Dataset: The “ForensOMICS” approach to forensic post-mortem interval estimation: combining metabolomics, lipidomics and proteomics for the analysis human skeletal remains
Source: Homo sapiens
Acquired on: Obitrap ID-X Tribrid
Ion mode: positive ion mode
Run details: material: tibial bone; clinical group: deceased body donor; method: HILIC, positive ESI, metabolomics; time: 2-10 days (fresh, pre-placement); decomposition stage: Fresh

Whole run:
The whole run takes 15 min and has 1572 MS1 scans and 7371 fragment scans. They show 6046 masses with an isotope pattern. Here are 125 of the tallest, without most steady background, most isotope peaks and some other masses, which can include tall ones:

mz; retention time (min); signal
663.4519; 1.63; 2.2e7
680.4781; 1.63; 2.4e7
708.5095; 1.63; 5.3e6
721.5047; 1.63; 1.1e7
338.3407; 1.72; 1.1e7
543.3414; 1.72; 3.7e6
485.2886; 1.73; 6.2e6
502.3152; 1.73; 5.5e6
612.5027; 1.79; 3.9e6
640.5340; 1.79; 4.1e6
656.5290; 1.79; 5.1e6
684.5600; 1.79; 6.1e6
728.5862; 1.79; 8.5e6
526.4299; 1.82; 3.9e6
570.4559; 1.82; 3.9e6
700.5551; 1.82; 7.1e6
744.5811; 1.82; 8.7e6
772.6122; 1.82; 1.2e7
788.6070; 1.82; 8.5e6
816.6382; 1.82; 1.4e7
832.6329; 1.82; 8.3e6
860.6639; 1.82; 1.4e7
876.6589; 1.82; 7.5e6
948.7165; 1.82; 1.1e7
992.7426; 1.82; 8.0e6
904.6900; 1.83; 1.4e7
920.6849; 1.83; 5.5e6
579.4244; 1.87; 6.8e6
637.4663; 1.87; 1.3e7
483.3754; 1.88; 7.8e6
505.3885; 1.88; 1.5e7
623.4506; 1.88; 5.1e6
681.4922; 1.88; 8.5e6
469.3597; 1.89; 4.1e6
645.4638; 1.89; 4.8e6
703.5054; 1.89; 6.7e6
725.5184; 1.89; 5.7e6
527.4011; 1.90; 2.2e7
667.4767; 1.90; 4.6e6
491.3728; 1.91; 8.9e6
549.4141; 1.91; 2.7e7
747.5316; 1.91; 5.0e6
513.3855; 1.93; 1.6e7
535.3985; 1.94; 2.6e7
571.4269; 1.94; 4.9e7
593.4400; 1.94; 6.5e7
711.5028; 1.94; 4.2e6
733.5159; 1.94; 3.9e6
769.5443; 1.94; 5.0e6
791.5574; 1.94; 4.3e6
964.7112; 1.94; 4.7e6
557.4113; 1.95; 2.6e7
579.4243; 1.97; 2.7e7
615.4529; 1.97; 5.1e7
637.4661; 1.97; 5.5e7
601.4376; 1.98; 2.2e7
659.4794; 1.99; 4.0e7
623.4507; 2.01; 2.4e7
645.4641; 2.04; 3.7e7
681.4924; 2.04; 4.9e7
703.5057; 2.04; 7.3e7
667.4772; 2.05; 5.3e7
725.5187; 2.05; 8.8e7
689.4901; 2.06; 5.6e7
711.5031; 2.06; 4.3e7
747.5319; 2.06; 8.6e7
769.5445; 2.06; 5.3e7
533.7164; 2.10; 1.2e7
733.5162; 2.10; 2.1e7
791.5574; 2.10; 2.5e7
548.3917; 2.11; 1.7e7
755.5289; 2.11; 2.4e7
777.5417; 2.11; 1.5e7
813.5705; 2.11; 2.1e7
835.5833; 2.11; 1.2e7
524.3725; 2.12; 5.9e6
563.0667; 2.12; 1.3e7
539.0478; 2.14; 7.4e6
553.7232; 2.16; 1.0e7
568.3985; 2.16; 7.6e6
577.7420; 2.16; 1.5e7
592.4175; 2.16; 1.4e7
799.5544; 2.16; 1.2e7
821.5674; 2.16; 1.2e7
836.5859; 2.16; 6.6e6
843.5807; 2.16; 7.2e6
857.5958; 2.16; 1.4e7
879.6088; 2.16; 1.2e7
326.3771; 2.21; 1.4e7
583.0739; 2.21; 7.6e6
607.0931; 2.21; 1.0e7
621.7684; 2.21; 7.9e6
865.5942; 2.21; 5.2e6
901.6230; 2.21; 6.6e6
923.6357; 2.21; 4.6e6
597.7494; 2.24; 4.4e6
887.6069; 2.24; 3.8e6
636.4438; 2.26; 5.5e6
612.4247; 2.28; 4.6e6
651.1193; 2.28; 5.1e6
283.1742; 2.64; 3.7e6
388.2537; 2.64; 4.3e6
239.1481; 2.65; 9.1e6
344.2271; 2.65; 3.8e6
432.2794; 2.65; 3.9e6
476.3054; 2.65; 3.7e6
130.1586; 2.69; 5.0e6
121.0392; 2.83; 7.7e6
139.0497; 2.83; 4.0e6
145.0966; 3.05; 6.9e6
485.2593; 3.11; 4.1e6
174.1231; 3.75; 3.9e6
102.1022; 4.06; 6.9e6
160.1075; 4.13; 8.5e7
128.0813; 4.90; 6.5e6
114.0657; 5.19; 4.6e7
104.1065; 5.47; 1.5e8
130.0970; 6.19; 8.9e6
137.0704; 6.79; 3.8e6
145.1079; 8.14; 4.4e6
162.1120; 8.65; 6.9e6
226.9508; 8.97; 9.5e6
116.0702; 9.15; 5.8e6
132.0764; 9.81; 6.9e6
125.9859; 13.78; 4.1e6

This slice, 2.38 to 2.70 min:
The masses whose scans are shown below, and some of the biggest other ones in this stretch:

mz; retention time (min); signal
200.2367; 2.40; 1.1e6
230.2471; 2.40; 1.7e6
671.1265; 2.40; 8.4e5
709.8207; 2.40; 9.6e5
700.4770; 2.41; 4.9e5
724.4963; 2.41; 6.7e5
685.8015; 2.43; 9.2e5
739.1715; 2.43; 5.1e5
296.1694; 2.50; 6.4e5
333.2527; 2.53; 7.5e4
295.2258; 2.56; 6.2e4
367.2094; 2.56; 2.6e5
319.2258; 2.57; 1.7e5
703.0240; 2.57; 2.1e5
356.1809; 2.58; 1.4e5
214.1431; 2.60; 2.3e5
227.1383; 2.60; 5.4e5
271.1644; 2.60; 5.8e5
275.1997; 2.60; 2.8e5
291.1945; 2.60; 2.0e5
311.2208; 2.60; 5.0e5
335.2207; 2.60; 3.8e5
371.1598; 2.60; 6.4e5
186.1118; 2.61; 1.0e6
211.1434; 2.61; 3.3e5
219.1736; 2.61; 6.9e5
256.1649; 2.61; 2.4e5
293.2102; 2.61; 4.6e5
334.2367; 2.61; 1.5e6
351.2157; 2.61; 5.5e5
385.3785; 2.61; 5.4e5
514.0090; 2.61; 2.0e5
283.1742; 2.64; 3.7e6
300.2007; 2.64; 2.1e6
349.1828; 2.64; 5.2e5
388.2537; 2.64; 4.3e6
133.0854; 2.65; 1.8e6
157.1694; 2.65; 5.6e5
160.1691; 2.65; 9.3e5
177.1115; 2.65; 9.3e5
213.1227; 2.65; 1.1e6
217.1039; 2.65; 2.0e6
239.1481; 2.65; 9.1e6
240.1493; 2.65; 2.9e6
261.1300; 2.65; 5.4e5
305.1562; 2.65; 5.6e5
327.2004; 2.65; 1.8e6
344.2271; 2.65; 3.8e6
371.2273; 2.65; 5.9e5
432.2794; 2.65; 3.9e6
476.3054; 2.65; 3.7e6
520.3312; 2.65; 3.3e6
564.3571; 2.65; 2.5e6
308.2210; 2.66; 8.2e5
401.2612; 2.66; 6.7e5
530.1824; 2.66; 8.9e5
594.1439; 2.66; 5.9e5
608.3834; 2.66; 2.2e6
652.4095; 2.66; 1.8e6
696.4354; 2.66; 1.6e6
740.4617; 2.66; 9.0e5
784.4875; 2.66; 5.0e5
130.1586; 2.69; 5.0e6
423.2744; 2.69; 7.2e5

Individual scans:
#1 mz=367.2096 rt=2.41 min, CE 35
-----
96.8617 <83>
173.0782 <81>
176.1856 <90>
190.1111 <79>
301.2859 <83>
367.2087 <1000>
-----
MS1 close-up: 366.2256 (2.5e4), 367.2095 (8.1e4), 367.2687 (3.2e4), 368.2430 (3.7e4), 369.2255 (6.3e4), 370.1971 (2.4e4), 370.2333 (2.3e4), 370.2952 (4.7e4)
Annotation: Ion formula probably C18H32NaO6+. A better scan would help confirm this.

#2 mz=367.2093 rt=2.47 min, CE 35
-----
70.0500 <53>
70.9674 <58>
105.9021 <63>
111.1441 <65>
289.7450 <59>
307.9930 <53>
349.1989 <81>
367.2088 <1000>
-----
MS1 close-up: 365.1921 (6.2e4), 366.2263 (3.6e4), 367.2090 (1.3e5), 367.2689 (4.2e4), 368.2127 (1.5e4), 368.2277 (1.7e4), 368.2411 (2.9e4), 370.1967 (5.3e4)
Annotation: Ion formula probably C18H32NaO6+. A better scan would help confirm this.

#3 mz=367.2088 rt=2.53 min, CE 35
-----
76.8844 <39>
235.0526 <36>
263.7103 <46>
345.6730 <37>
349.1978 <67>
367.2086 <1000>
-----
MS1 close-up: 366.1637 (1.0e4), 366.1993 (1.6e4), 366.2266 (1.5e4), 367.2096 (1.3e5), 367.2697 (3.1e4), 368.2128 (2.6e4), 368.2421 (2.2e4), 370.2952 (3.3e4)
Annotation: Ion formula probably C18H32NaO6+. Another ion of the same compound would help confirm this.

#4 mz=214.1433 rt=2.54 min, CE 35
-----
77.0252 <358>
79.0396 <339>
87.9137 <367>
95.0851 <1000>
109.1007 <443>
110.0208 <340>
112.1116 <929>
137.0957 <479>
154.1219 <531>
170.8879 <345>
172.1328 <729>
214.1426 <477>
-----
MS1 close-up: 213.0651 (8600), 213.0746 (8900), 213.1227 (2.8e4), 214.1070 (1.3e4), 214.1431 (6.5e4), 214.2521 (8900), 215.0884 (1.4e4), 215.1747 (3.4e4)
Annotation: Ion formula C11H20NO3+; adduct and structure open. Estimated probability 0.99. Class: Carboxylic acids and derivatives.
Fragment ions:
  77.0252 C5H3N+•
  95.0851 C7H11+
  109.1007 C8H13+
  112.1116 C7H14N+
  137.0957 C9H13O+ loss of C2H7NO2
  154.1219 C9H16NO+ loss of C2H4O2
  172.1328 C9H18NO2+ loss of C2H2O
  214.1426 C11H20NO3+ (precursor)

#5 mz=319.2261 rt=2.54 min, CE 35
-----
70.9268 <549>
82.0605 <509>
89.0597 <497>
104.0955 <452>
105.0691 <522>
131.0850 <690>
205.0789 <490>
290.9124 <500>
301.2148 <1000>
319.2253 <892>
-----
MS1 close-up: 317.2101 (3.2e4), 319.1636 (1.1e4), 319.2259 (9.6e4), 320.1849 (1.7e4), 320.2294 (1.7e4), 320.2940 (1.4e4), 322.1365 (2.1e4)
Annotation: Ion formula C20H31O3+; adduct and structure open. Estimated probability 0.95.
Fragment ions:
  105.0691 C8H9+
  131.0850 C10H11+
  301.2148 C20H29O2+ loss of H2O
  319.2253 C20H31O3+ (precursor)

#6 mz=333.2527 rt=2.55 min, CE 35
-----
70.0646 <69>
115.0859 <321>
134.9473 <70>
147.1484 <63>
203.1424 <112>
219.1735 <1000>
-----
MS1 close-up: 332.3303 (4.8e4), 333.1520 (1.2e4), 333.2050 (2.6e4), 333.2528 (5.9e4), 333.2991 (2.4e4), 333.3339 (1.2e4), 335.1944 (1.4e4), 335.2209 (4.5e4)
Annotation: Likely formula C20H32N2O2 ([M+H]+, ion C20H33N2O2+). Estimated probability 0.97. Class: Carboxylic acids and derivatives.
Fragment ions:
  70.0646 C4H8N+
  115.0859 C5H11N2O+
  147.1484 C7H19N2O+
  203.1424 C14H19O+
  219.1735 C15H23O+

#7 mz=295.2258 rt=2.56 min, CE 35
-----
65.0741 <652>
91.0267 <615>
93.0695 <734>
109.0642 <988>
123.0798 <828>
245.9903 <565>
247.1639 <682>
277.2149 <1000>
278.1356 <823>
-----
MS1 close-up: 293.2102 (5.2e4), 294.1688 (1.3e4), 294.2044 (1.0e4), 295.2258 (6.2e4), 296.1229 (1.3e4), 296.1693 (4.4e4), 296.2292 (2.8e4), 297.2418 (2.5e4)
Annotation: Ion formula C18H31O3+; adduct and structure open. Estimated probability 0.99.
Fragment ions:
  93.0695 C7H9+
  109.0642 C7H9O+
  123.0798 C8H11O+
  277.2149 C18H29O2+ loss of H2O

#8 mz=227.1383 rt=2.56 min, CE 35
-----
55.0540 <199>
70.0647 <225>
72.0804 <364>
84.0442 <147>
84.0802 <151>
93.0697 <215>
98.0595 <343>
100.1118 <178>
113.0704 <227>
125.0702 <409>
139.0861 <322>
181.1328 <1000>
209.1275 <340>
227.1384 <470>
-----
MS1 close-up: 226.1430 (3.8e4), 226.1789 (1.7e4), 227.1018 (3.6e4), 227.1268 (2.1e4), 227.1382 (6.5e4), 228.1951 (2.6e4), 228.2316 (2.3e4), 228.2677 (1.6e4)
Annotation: Likely formula C11H18N2O3 ([M+H]+, ion C11H19N2O3+). Estimated probability 0.96. Class: Carboxylic acids and derivatives.
Fragment ions:
  55.0540 C4H7+
  70.0647 C4H8N+
  72.0804 C4H10N+
  84.0442 C4H6NO+
  84.0802 C5H10N+
  93.0697 C7H9+
  98.0595 C5H8NO+
  100.1118 C6H14N+
  113.0704 C5H9N2O+
  125.0702 C6H9N2O+
  139.0861 C7H11N2O+ loss of C4H8O2
  181.1328 C10H17N2O+ loss of CH2O2
  209.1275 C11H17N2O2+ loss of H2O
  227.1384 C11H19N2O3+ (precursor)

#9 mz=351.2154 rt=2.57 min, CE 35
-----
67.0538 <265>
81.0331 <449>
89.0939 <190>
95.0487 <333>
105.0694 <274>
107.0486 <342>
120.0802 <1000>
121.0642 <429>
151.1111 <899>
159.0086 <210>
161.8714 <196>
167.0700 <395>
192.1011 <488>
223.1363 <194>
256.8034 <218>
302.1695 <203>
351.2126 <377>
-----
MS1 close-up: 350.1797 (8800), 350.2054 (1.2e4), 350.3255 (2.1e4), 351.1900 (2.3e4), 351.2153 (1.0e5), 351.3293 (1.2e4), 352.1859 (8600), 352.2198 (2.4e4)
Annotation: No formula scored well. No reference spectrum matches.

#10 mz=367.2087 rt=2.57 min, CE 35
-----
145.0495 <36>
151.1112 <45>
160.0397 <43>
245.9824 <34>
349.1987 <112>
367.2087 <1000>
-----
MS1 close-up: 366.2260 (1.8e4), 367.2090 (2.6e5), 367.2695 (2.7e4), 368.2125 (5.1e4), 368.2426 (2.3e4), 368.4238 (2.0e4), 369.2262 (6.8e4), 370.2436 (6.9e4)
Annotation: Ion formula probably C18H32NaO6+. Another ion of the same compound would help confirm this.

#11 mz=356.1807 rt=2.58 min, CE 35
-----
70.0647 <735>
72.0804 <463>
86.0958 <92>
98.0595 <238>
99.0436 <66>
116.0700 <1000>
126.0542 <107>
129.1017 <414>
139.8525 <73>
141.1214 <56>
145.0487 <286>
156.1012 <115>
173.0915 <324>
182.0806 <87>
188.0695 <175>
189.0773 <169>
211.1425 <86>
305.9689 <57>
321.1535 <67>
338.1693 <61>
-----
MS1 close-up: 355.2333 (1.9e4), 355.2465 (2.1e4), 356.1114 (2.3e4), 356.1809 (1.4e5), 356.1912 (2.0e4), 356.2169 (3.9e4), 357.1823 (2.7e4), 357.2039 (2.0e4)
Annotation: Ion formula probably C16H26N3O6+. Estimated probability 0.68.
Fragment ions:
  70.0647 C4H8N+
  72.0804 C4H10N+
  86.0958 C5H12N+
  98.0595 C5H8NO+
  99.0436 C5H7O2+
  116.0700 C5H10NO2+
  126.0542 C6H8NO2+
  129.1017 C6H13N2O+
  145.0487 C6H9O4+
  156.1012 C8H14NO2+
  173.0915 C7H13N2O3+
  182.0806 C9H12NO3+
  188.0695 C11H10NO2+
  189.0773 C11H11NO2+•
  211.1425 C11H19N2O2+
  338.1693 C16H24N3O5+ loss of H2O

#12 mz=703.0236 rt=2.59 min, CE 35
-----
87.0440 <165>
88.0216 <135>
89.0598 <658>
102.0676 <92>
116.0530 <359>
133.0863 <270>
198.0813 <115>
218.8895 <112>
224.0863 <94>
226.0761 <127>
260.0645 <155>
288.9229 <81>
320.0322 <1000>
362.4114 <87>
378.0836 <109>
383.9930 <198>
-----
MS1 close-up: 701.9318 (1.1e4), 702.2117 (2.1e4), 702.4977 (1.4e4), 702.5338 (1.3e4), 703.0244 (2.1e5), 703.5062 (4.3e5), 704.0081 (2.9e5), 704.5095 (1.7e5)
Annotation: No formula scored well. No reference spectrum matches. The spectrum may be mixed.

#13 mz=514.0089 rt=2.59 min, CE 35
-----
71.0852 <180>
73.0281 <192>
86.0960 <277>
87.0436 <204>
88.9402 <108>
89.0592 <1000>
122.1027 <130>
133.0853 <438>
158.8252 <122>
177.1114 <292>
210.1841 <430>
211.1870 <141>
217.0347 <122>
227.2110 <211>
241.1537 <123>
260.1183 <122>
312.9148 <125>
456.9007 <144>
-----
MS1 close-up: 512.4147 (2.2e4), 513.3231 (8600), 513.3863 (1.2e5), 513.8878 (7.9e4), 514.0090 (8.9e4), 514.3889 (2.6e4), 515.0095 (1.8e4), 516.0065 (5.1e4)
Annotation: No formula scored well. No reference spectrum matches. The spectrum may be mixed.

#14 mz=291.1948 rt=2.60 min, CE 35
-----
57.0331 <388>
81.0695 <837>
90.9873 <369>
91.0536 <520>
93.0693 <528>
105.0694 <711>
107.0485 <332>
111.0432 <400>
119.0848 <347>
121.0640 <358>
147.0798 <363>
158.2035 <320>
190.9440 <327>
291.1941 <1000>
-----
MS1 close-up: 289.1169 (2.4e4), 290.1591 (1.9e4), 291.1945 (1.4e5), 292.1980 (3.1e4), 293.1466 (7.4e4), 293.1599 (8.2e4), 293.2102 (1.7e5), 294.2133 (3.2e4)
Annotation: Ion formula C18H27O3+; adduct and structure open. Estimated probability 1.00.
Fragment ions:
  57.0331 C3H5O+
  81.0695 C6H9+
  91.0536 C7H7+
  93.0693 C7H9+
  105.0694 C8H9+
  107.0485 C7H7O+
  111.0432 C6H7O2+
  119.0848 C9H11+
  121.0640 C8H9O+
  147.0798 C10H11O+
  291.1941 C18H27O3+ (precursor)

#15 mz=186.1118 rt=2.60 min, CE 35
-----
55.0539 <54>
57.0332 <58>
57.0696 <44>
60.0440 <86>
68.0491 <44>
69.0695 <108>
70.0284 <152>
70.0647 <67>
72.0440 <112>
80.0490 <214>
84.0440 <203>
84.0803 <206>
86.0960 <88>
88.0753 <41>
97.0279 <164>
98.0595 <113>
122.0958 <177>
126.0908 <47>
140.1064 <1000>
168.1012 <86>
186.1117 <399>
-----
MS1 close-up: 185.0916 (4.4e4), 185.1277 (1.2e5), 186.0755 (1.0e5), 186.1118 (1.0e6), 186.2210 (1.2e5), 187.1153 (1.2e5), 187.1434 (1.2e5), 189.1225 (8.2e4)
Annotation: Ion formula C9H16NO3+; adduct and structure open. Estimated probability 1.00. Class: Carboxylic acids and derivatives.
Fragment ions:
  55.0539 C4H7+
  57.0332 C3H5O+
  57.0696 C4H9+
  60.0440 C2H6NO+
  68.0491 C4H6N+
  69.0695 C5H9+
  70.0284 C3H4NO+
  70.0647 C4H8N+
  72.0440 C3H6NO+
  80.0490 C5H6N+
  84.0440 C4H6NO+
  84.0803 C5H10N+
  86.0960 C5H12N+
  88.0753 C4H10NO+ loss of C5H6O2
  97.0279 C5H5O2+ loss of C4H11NO
  98.0595 C5H8NO+ loss of C4H8O2
  122.0958 C8H12N+ loss of CH2O2 + H2O
  126.0908 C7H12NO+ loss of C2H4O2
  140.1064 C8H14NO+ loss of CH2O2
  168.1012 C9H14NO2+ loss of H2O
  186.1117 C9H16NO3+ (precursor)

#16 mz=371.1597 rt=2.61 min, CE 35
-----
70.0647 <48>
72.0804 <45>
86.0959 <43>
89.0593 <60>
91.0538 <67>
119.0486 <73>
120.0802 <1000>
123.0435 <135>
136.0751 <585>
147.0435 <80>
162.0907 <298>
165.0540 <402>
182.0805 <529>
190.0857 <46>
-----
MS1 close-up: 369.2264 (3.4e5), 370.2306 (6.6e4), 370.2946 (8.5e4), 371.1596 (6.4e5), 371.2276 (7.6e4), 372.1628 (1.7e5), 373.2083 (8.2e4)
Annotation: Tentatively CC(=O)NC(Cc1ccccc1)C(=O)NC(Cc1ccc(O)cc1)C(=O)O or a related isomer (C20H22N2O5, [M+H]+). Estimated probability 0.67. Class: Carboxylic acids and derivatives.
Fragment ions:
  70.0647 C4H8N+
  72.0804 C4H10N+
  86.0959 C5H12N+
  91.0538 C7H7+
  119.0486 C8H7O+
  120.0802 C8H10N+
  123.0435 C7H7O2+
  136.0751 C8H10NO+
  147.0435 C9H7O2+
  162.0907 C10H12NO+
  165.0540 C9H9O3+
  182.0805 C9H12NO3+
  190.0857 C11H12NO2+

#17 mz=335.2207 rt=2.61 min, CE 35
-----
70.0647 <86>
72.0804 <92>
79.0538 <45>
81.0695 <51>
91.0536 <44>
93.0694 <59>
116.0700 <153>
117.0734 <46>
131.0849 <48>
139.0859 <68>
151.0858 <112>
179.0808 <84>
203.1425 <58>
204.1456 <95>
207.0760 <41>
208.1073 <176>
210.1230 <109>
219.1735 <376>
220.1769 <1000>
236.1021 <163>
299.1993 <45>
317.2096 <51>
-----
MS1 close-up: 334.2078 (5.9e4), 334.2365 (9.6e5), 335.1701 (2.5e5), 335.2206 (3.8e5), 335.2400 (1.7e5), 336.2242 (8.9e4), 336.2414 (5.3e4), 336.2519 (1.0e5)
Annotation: Likely formula C20H30O4 ([M+H]+, ion C20H31O4+). Much of the strong signal is not assigned to this ion. The spectrum may be mixed.

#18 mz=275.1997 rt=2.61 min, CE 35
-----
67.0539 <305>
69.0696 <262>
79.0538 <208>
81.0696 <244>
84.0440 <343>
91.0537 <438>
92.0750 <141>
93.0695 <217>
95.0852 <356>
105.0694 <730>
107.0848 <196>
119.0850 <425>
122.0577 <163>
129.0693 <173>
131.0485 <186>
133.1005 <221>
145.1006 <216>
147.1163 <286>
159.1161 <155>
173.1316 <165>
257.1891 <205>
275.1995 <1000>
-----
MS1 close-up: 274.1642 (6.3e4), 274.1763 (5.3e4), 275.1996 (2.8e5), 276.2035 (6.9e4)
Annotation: Ion formula C18H27O2+; adduct and structure open. Estimated probability 1.00. Class: Fatty Acyls.
Fragment ions:
  67.0539 C5H7+
  69.0696 C5H9+
  79.0538 C6H7+
  81.0696 C6H9+
  91.0537 C7H7+
  93.0695 C7H9+
  95.0852 C7H11+
  105.0694 C8H9+
  107.0848 C8H11+
  119.0850 C9H11+
  129.0693 C10H9+
  131.0485 C9H7O+
  133.1005 C10H13+
  145.1006 C11H13+
  147.1163 C11H15+
  159.1161 C12H15+
  173.1316 C13H17+
  257.1891 C18H25O+ loss of H2O
  275.1995 C18H27O2+ (precursor)

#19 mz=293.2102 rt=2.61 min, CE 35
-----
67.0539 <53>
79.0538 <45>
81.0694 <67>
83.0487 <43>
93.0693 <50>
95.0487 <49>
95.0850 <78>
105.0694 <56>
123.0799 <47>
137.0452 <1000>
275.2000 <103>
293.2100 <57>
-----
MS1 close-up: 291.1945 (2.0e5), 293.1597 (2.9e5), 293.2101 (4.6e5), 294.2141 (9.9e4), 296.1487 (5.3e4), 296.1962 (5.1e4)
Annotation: Ion formula C18H29O3+; adduct and structure open. Much of the strong signal is not assigned to this ion.

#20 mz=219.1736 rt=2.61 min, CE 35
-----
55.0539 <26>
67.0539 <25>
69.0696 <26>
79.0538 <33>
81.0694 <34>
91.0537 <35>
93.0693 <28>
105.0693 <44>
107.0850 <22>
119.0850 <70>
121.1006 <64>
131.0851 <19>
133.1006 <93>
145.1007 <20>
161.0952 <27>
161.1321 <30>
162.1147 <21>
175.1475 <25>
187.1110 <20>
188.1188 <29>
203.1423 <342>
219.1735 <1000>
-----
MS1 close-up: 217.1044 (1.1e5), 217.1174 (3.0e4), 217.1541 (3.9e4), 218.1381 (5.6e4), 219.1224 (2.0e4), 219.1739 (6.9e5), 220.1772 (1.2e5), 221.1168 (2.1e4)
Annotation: Ion formula C15H23O+; adduct and structure open. Estimated probability 1.00. Class: Benzene and substituted derivatives. May be an in-source fragment.
Fragment ions:
  55.0539 C4H7+
  67.0539 C5H7+
  69.0696 C5H9+
  79.0538 C6H7+
  81.0694 C6H9+
  91.0537 C7H7+
  93.0693 C7H9+
  105.0693 C8H9+
  107.0850 C8H11+
  119.0850 C9H11+
  121.1006 C9H13+ loss of C6H10O
  131.0851 C10H11+ loss of C5H12O
  133.1006 C10H13+ loss of C5H10O
  145.1007 C11H13+ loss of C4H10O
  161.0952 C11H13O+ loss of C4H10
  161.1321 C12H17+ loss of C3H6O
  175.1475 C13H19+ loss of C2H4O
  203.1423 C14H19O+ loss of CH4
  219.1735 C15H23O+ (precursor)

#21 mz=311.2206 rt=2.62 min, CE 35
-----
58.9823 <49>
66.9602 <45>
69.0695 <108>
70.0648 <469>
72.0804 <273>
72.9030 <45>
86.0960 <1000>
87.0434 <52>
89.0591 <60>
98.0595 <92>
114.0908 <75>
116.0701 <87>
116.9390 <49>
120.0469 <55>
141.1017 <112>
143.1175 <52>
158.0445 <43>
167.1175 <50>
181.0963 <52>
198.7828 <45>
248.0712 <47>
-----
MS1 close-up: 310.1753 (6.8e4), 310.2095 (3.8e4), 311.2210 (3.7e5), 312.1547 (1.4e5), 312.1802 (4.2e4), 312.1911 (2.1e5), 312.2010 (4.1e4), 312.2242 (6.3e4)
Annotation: No formula scored well. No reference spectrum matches.

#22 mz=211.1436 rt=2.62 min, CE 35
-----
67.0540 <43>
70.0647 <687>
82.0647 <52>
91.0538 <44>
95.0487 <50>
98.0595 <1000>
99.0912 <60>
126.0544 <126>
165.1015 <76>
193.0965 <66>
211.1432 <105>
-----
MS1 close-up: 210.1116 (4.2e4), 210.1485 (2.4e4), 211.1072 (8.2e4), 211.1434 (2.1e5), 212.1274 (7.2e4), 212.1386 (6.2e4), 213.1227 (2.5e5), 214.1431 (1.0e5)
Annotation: Ion formula C11H19N2O2+; adduct and structure open. Estimated probability 1.00. Class: Carboxylic acids and derivatives.
Fragment ions:
  67.0540 C5H7+
  70.0647 C4H8N+
  82.0647 C5H8N+
  91.0538 C7H7+
  95.0487 C6H7O+
  98.0595 C5H8NO+
  99.0912 C5H11N2+
  126.0544 C6H8NO2+ loss of C5H11N
  165.1015 C9H13N2O+ loss of C2H6O
  211.1432 C11H19N2O2+ (precursor)

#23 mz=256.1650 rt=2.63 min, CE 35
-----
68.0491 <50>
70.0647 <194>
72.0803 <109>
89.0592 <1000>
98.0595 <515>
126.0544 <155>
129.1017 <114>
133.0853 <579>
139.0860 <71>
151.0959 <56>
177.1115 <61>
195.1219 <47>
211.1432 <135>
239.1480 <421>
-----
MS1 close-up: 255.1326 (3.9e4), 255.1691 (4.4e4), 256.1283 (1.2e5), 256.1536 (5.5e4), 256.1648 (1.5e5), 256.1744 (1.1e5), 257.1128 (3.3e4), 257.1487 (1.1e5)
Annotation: Ion formula probably C12H22N3O3+. Estimated probability 0.74. Class: Carboxylic acids and derivatives. The spectrum may be mixed.
Fragment ions:
  68.0491 C4H6N+
  70.0647 C4H8N+
  72.0803 C4H10N+
  98.0595 C5H8NO+
  126.0544 C6H8NO2+
  129.1017 C6H13N2O+
  139.0860 C7H11N2O+
  211.1432 C11H19N2O2+ loss of CH3NO

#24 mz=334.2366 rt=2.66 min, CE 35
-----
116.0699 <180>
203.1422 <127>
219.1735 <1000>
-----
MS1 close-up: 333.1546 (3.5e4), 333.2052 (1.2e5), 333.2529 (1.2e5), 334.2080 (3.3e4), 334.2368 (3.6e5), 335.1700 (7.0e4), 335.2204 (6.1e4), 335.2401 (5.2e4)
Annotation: Likely formula C20H31NO3 ([M+H]+, ion C20H32NO3+). Estimated probability 1.00. Class: Carboxylic acids and derivatives.
Chance of each structure for C20H31NO3 [M+H]+:
  CC(C)(C)c1cc(CN2CCCC2C(=O)O)cc(C(C)(C)C)c1O (in silico) 0.22
  none of these 0.78
Fragment ions:
  116.0699 C5H10NO2+
  203.1422 C14H19O+
  219.1735 C15H23O+

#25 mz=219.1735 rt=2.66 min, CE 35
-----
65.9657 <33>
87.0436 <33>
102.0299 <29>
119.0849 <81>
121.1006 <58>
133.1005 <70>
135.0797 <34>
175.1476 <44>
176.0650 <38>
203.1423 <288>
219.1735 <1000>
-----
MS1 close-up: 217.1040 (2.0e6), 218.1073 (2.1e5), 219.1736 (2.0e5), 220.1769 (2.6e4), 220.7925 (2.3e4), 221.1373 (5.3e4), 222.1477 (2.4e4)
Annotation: Comes out with scan 24, which has this ion among its fragments, so it may be a piece broken off in the ion source. Without that clue: Ion formula C15H23O+; adduct and structure open. May be an in-source fragment. Estimated probability 1.00.
Fragment ions:
  119.0849 C9H11+
  121.1006 C9H13+ loss of C6H10O
  133.1005 C10H13+ loss of C5H10O
  135.0797 C9H11O+ loss of C6H12
  175.1476 C13H19+ loss of C2H4O
  203.1423 C14H19O+ loss of CH4
  219.1735 C15H23O+ (precursor)

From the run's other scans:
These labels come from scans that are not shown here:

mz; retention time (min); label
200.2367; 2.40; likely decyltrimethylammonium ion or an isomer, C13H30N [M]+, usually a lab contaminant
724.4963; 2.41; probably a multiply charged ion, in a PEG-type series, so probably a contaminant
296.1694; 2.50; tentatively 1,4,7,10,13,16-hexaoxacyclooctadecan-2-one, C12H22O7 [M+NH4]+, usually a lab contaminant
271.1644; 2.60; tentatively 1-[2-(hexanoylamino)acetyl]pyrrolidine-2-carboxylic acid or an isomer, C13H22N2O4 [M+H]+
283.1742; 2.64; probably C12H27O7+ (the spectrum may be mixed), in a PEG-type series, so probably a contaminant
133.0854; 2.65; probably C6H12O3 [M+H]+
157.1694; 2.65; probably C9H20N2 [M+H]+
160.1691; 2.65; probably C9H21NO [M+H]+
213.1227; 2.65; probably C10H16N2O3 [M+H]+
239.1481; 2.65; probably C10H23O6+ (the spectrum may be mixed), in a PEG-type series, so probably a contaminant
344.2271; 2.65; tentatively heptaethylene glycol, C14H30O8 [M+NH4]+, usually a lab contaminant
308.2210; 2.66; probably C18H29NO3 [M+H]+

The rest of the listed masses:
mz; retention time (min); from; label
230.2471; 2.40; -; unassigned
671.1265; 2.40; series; probably a PEG-type polymer or detergent, in a series with steps of C2H4O
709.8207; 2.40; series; probably a PEG-type polymer or detergent, in a series with steps of C2H4O
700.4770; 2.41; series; probably a PEG-type polymer or detergent, in a series with steps of C2H4O
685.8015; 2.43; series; probably a PEG-type polymer or detergent, in a series with steps of C2H4O
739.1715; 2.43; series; probably a PEG-type polymer or detergent, in a series with steps of C2H4O
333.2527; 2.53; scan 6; probably C20H32N2O2 [M+H]+
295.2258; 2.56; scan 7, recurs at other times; C18H31O3+ (perhaps background, or a peak's tail)
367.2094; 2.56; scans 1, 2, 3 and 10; tentatively C18H32NaO6+
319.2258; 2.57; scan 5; C20H31O3+
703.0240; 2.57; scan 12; unassigned
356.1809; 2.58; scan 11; tentatively C16H26N3O6+
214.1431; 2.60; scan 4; C11H20NO3+
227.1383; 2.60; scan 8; probably C11H18N2O3 [M+H]+
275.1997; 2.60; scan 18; C18H27O2+
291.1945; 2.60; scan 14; C18H27O3+, in a PEG-type series, so probably a contaminant
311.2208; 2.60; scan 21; unassigned
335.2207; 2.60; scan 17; probably C20H30O4 [M+H]+ (the spectrum may be mixed), in a PEG-type series, so probably a contaminant
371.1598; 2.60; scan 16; tentatively CC(=O)NC(Cc1ccccc1)C(=O)NC(Cc1ccc(O)cc1)C(=O)O or an isomer, C20H22N2O5 [M+H]+
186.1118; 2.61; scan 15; C9H16NO3+
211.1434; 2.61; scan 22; C11H19N2O2+
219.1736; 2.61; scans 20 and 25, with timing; C15H23O+, probably an in-source fragment of the molecule that gives 334.2367 (C20H31NO3)
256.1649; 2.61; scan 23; tentatively C12H22N3O3+ (the spectrum may be mixed)
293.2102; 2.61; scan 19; probably C18H29O3+ (the spectrum may be mixed)
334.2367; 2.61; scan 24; probably C20H31NO3 [M+H]+
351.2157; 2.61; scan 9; unassigned
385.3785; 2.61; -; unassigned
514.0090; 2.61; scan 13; unassigned
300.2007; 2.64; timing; probably [M+NH4]+ of the molecule that gives 283.1742 (C12H26O7), in a PEG-type series, so probably a contaminant
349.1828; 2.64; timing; probably [M+Na]+ of the molecule that gives 344.2271 (tentatively heptaethylene glycol), usually a lab contaminant
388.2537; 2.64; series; probably a PEG-type polymer or detergent, in a series with steps of C2H4O
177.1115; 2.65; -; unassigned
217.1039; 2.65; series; probably a PEG-type polymer or detergent, in a series with steps of C2H4O
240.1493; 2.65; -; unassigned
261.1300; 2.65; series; probably a PEG-type polymer or detergent, in a series with steps of C2H4O
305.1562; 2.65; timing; probably [M+Na]+ of the molecule that gives 283.1742 (C12H26O7), in a PEG-type series, so probably a contaminant
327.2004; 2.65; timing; probably [M+H]+ of the molecule that gives 344.2271 (tentatively heptaethylene glycol), usually a lab contaminant
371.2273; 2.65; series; probably a PEG-type polymer or detergent, in a series with steps of C2H4O
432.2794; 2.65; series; probably a PEG-type polymer or detergent, in a series with steps of C2H4O
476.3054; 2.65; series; probably a PEG-type polymer or detergent, in a series with steps of C2H4O
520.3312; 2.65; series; probably a PEG-type polymer or detergent, in a series with steps of C2H4O
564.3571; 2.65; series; probably a PEG-type polymer or detergent, in a series with steps of C2H4O
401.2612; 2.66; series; probably a PEG-type polymer or detergent, in a series with steps of C2H4O
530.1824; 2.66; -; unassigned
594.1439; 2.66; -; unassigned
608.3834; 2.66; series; probably a PEG-type polymer or detergent, in a series with steps of C2H4O
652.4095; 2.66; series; probably a PEG-type polymer or detergent, in a series with steps of C2H4O
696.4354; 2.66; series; probably a PEG-type polymer or detergent, in a series with steps of C2H4O
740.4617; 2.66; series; probably a PEG-type polymer or detergent, in a series with steps of C2H4O
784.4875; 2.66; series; probably a PEG-type polymer or detergent, in a series with steps of C2H4O
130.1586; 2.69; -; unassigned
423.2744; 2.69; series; probably a PEG-type polymer or detergent, in a series with steps of C2H4O

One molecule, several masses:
- At 2.61 min, 2 masses probably come from one molecule, C20H31NO3: 334.2367 [M+H]+ and 219.1736 fragment.
- At 2.64 min, 3 masses probably come from one molecule, C12H26O7, in a PEG-type series, so probably a contaminant: 283.1742 [M+H]+, 305.1562 [M+Na]+ and 300.2007 [M+NH4]+.
- At 2.65 min, 3 masses probably come from one molecule, tentatively heptaethylene glycol (C14H30O8), usually a lab contaminant: 344.2271 [M+NH4]+, 327.2004 [M+H]+ and 349.1828 [M+Na]+.